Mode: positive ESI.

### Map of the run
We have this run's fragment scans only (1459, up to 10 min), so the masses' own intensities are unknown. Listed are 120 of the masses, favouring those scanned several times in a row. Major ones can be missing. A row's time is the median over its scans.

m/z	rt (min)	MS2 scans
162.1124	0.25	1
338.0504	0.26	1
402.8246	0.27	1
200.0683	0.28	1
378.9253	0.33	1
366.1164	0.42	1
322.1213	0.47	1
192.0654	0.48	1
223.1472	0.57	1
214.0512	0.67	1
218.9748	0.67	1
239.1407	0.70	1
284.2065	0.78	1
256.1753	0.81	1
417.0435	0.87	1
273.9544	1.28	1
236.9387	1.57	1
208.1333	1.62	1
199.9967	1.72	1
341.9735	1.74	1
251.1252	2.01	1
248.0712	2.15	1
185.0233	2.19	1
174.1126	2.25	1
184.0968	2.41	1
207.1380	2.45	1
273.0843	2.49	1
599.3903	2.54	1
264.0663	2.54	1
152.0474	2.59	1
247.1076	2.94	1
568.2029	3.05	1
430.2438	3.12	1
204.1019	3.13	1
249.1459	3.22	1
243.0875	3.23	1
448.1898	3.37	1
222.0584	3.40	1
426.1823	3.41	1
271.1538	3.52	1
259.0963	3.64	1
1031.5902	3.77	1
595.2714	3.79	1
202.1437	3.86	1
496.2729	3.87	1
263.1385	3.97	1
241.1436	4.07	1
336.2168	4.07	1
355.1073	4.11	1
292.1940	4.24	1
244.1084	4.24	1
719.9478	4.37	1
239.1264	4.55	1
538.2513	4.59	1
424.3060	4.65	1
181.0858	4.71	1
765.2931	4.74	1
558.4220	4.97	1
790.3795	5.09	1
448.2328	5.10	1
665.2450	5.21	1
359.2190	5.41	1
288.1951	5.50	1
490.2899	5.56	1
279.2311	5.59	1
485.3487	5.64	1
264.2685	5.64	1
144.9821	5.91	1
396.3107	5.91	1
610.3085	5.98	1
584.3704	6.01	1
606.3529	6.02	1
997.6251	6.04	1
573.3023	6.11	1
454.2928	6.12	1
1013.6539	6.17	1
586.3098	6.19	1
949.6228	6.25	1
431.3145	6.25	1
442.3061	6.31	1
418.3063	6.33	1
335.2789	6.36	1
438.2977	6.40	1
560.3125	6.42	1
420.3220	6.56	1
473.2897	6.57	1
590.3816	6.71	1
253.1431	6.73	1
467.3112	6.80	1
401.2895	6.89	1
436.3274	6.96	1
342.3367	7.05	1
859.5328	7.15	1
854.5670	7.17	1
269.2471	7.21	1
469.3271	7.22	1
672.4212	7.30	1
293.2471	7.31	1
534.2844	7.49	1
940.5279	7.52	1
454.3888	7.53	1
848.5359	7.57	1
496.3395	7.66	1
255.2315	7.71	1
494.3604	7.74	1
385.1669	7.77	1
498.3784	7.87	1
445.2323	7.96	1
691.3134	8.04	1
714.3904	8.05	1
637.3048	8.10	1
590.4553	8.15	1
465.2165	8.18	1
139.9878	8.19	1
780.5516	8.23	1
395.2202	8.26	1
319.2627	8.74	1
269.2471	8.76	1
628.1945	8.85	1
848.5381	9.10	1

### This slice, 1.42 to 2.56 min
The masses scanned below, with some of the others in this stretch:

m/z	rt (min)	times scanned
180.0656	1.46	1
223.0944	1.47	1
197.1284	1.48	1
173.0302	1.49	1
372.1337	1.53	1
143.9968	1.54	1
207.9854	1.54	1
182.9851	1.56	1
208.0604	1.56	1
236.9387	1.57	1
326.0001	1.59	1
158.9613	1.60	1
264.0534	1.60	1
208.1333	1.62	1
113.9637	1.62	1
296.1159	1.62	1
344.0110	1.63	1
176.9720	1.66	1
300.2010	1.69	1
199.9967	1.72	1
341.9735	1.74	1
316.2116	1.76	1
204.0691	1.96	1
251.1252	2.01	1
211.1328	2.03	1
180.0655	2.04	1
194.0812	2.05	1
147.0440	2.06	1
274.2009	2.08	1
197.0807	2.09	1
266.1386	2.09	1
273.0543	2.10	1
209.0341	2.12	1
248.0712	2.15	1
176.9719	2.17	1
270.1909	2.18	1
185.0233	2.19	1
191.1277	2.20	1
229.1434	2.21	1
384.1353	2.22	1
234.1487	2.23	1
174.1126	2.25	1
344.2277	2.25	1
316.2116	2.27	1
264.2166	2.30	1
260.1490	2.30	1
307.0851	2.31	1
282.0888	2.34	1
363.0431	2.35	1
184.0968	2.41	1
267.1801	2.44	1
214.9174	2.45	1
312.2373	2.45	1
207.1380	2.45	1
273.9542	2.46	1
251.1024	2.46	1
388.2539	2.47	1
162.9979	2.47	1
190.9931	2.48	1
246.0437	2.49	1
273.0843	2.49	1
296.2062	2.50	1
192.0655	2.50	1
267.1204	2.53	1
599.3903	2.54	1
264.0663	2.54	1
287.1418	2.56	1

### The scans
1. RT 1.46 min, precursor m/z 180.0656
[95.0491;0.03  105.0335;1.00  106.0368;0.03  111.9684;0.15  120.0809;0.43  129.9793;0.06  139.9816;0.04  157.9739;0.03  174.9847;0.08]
Likely Hippuric acid, O=C(O)CNC(=O)c1ccccc1 (C9H9NO3, [M+H]+).
Peak formulas, by exact mass:
- 105.0335 = C7H5O+ benzoyl
Chance of each structure for C9H9NO3 [M+H]+:
- Hippuric acid, O=C(O)CNC(=O)c1ccccc1: 0.72
- something else: 0.28

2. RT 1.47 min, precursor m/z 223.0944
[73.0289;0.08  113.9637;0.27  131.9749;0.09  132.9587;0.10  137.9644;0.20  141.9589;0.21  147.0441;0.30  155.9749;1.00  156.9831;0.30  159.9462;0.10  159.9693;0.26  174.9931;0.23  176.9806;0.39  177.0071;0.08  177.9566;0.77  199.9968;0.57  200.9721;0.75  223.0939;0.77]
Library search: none. No formula scored well. Low-mass fragments fit 73.0289 C3H5O2+.

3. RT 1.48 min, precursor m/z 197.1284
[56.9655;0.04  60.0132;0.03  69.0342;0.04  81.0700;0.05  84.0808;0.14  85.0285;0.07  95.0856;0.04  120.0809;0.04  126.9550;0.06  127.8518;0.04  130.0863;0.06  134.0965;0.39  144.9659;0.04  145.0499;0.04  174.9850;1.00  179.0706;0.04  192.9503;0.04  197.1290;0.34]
Ion formula probably C10H17N2O2+. Some main peaks are unassigned, so the spectrum may be mixed.

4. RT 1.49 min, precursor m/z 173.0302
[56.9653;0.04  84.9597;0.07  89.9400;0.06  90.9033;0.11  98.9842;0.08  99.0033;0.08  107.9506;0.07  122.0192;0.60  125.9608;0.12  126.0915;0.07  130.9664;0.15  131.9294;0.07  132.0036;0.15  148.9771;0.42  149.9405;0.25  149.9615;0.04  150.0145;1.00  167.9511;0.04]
Likely inorganic or metal-containing ion.

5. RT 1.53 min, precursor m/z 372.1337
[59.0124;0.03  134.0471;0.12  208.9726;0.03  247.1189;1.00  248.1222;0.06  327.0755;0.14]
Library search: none. No formula scored well. Neutral losses: C2H7N to 327.0755.

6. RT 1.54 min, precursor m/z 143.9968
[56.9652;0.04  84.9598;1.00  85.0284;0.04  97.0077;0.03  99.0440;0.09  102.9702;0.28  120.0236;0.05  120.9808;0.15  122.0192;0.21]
Likely inorganic or metal-containing ion.

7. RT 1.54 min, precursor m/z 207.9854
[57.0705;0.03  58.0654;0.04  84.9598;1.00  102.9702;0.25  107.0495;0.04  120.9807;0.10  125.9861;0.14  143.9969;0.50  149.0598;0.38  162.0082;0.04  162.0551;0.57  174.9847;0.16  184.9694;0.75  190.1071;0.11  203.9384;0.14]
Likely inorganic or metal-containing ion.

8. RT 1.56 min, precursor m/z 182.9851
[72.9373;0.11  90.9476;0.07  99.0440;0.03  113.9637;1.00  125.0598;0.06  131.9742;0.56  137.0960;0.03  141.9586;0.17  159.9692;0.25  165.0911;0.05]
Likely inorganic or metal-containing ion.

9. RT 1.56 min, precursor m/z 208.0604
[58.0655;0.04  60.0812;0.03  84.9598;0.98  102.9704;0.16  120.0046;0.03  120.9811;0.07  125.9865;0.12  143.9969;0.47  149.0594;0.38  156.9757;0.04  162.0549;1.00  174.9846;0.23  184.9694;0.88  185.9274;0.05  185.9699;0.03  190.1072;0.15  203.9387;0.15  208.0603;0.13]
Reads as calcium adduct ion (CaC4H14N3O4+).

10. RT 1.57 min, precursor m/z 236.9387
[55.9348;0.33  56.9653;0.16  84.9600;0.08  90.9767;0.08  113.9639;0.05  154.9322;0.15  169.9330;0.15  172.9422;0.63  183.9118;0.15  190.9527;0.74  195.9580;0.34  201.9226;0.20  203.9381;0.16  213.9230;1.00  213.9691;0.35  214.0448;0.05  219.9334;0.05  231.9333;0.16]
Likely inorganic or metal-containing ion.

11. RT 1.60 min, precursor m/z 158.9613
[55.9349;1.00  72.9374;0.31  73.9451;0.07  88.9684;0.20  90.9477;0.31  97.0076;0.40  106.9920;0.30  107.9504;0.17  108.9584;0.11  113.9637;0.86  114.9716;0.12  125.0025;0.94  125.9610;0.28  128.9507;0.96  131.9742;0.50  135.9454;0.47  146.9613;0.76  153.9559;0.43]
Likely salt cluster ion.

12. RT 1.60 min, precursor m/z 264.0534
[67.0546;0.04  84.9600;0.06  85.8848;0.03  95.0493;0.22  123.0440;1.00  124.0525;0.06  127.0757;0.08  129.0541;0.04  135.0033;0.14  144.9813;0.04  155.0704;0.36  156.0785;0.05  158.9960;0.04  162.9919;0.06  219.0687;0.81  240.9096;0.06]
Ion formula probably C9H14NO6S+. This ion alone may not settle the call.
Peak formulas, by exact mass:
- 67.0546 = C5H7+
- 95.0493 = C6H7O+
- 123.0440 = C7H7O2+
- 127.0757 = C7H11O2+
- 129.0541 = C6H9O3+
- 155.0704 = C8H11O3+

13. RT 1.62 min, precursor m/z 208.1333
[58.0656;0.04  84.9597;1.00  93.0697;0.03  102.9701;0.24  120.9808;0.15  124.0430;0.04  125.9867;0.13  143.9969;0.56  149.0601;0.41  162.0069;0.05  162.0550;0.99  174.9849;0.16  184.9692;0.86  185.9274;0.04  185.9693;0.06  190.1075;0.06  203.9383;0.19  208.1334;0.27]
Ion formula probably C12H18NO2+. Some main peaks are unassigned, so the spectrum may be mixed.

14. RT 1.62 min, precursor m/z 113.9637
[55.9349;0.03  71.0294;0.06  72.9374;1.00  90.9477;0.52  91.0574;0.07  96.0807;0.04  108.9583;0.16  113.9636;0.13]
Reads as iron adduct ion (FeC2H4NO+).

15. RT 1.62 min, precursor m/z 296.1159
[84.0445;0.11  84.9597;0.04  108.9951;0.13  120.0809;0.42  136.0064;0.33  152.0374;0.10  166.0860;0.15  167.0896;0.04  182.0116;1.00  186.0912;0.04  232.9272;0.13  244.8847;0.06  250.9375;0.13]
Likely formula C11H21NO6S ([M+H]+, ion C11H22NO6S+). This scan alone may not settle the call.
Peak formulas, by exact mass:
- 84.0445 = C4H6NO+
- 108.9951 = C2H5O3S+
- 120.0809 = C8H10N+
- 136.0064 = C3H6NO3S+
- 152.0374 = C4H10NO3S+
- 166.0860 = C9H12NO2+
- 182.0116 = C4H8NO5S+
Chance of each structure for C11H21NO6S [M+H]+:
- CCCCCC(=O)CC(NCCS(=O)(=O)O)C(=O)O (in silico): 0.15
- something else: 0.85

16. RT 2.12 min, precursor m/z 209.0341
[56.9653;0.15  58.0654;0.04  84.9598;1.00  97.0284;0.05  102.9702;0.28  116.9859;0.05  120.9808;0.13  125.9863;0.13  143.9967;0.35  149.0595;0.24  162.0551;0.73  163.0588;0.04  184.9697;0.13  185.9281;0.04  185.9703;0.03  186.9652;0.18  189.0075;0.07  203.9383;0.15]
Likely inorganic or metal-containing ion.

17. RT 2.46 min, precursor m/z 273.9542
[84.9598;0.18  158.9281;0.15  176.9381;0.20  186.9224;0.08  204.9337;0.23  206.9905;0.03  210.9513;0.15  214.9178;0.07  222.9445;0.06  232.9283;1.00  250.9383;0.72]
Likely inorganic or metal-containing ion.

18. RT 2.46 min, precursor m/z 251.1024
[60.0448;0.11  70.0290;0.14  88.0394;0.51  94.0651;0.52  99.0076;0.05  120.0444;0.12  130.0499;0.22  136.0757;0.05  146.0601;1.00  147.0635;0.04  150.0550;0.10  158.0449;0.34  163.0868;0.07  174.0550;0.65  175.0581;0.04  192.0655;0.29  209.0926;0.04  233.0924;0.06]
[M+H]+ of C12H14N2O4; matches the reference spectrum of O=C(C)NC(CC(=O)c1ccccc1N)C(=O)O.
Peak formulas, by exact mass:
- 60.0448 = C2H6NO+
- 70.0290 = C3H4NO+
- 88.0394 = C3H6NO2+
- 94.0651 = C6H8N+ from *c1ccccc1N
- 99.0076 = C4H3O3+
- 120.0444 = C7H6NO+ from *C(=O)c1ccccc1N
- 130.0499 = C5H8NO3+ from *CC(NC(C)=O)C(=O)O
- 136.0757 = C8H10NO+ from *CC(=O)c1ccccc1N
- 146.0601 = C9H8NO+
- 150.0550 = C8H8NO2+
- 158.0449 = C6H8NO4+ from *C(=O)CC(NC(C)=O)C(=O)O
- 163.0868 = C9H11N2O+ loss of C3H4O3
- 174.0550 = C10H8NO2+ loss of C2H7NO2
- 192.0655 = C10H10NO3+ from *C(CC(=O)c1ccccc1N)C(=O)O
- 209.0926 = C10H13N2O3+ loss of C2H2O
- 233.0924 = C12H13N2O3+ loss of H2O

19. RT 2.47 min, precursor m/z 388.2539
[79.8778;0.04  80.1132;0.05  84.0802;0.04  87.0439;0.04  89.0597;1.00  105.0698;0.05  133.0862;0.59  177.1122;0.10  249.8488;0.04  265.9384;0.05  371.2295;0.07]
Likely Octaethylene glycol, OCCOCCOCCOCCOCCOCCOCCOCCO (C16H34O9, [M+NH4]+).
Peak formulas, by exact mass:
- 87.0439 = C4H7O2+
- 89.0597 = C4H9O2+ from *CCOCCO
- 105.0698 = C8H9+
- 133.0862 = C6H13O3+ from *CCOCCOCCO
- 177.1122 = C8H17O4+ from *CCOCCOCCOCCO
Chance of each structure for C16H34O9 [M+NH4]+:
- Octaethylene glycol, OCCOCCOCCOCCOCCOCCOCCOCCO: 0.79
- something else: 0.21

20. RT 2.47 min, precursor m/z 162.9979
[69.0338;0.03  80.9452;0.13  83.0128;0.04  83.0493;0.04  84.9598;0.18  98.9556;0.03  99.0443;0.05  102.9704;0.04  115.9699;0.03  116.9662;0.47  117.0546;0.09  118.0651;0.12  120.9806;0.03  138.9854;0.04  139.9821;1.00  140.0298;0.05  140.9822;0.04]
Likely inorganic or metal-containing ion. This scan alone may not settle the call.

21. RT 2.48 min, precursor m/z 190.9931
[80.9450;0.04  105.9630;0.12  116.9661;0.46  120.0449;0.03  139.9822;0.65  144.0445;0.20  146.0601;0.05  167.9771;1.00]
Likely inorganic or metal-containing ion.

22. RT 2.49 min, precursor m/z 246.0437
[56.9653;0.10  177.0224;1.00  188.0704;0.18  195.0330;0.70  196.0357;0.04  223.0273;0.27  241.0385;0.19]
Reads as calcium adduct ion (CaC11H12NO3+).

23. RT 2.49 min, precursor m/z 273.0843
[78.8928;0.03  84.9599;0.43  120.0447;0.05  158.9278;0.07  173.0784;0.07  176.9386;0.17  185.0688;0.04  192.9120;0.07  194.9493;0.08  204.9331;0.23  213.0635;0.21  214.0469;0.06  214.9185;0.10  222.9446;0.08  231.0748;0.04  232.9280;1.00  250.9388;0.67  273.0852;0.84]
Appears at about the same time as scan 18, and the two masses fit one molecule, C12H14N2O4, as [M+H]+ there and [M+Na]+ here. The ion is then C12H14N2NaO4+.

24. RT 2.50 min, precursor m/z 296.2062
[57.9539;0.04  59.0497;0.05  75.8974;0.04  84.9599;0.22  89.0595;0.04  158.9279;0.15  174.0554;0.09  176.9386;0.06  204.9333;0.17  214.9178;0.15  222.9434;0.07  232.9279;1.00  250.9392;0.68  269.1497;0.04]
Likely inorganic or metal-containing ion.

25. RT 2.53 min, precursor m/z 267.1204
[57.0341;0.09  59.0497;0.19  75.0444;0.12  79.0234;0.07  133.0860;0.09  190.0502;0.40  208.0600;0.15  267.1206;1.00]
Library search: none. No formula scored well. Low-mass fragments fit 133.0860 C6H13O3+, 75.0444 C3H7O2+, 59.0497 C3H7O+, 57.0341 C3H5O+. Possible markers: 133.0860 (polyethylene glycol unit).

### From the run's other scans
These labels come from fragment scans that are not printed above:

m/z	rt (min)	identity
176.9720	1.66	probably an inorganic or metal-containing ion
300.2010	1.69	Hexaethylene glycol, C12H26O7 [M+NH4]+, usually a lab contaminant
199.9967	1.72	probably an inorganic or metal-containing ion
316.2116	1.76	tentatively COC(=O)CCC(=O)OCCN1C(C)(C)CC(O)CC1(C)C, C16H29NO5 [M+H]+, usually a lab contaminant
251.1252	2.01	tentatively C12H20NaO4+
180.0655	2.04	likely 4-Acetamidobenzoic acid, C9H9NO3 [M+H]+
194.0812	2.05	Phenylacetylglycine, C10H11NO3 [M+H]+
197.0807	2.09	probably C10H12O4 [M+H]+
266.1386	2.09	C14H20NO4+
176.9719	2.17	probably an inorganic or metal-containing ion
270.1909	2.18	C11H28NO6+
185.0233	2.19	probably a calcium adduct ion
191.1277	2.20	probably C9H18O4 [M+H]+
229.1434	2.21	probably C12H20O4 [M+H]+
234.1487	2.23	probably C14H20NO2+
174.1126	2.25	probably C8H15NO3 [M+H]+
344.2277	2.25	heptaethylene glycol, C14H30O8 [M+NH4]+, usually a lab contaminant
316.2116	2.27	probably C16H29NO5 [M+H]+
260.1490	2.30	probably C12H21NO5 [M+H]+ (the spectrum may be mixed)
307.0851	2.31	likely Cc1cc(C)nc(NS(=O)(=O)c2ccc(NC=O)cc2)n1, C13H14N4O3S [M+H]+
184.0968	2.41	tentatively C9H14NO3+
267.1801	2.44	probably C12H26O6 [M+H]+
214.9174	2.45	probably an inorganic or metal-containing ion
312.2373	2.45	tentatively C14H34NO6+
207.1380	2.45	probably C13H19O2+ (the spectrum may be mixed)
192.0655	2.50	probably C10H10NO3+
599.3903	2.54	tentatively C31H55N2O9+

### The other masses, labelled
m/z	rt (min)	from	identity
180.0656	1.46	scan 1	likely Hippuric acid, C9H9NO3 [M+H]+
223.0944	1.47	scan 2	no label
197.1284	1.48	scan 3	tentatively C10H17N2O2+ (the spectrum may be mixed)
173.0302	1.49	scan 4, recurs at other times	probably an inorganic or metal-containing ion (perhaps background, or a peak's tail)
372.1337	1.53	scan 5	no label
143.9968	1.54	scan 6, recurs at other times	probably an inorganic or metal-containing ion (perhaps background, or a peak's tail)
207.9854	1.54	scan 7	probably an inorganic or metal-containing ion
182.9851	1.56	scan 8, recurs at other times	probably an inorganic or metal-containing ion (perhaps background, or a peak's tail)
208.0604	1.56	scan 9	probably a calcium adduct ion
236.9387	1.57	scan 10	probably an inorganic or metal-containing ion
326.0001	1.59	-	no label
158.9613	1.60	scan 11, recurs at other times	probably a salt cluster ion (perhaps background, or a peak's tail)
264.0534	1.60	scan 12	tentatively C9H14NO6S+
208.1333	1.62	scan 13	tentatively C12H18NO2+ (the spectrum may be mixed)
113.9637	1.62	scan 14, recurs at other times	probably an iron adduct ion (perhaps background, or a peak's tail)
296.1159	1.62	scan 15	probably C11H21NO6S [M+H]+
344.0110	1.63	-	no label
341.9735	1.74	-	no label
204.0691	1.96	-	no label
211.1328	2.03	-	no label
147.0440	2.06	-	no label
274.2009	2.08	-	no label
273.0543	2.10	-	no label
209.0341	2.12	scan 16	probably an inorganic or metal-containing ion
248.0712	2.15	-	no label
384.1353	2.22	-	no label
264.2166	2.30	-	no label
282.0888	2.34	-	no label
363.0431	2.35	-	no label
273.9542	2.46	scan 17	probably an inorganic or metal-containing ion
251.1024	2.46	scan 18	putatively CC(=O)NC(CC(=O)c1ccccc1N)C(=O)O, C12H14N2O4 [M+H]+
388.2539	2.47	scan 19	likely Octaethylene glycol, C16H34O9 [M+NH4]+, usually a lab contaminant
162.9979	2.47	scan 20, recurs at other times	probably an inorganic or metal-containing ion (perhaps background, or a peak's tail)
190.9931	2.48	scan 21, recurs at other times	probably an inorganic or metal-containing ion (perhaps background, or a peak's tail)
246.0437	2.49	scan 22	probably a calcium adduct ion
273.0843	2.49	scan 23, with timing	probably [M+Na]+ of the molecule that gives 251.1024 (putatively CC(=O)NC(CC(=O)c1ccccc1N)C(=O)O)
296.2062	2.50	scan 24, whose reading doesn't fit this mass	no label
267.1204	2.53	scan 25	no label
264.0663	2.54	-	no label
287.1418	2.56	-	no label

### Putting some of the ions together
- At 2.46 min, 2 masses probably come from one molecule, putatively CC(=O)NC(CC(=O)c1ccccc1N)C(=O)O (C12H14N2O4): 251.1024 [M+H]+ and 273.0843 [M+Na]+.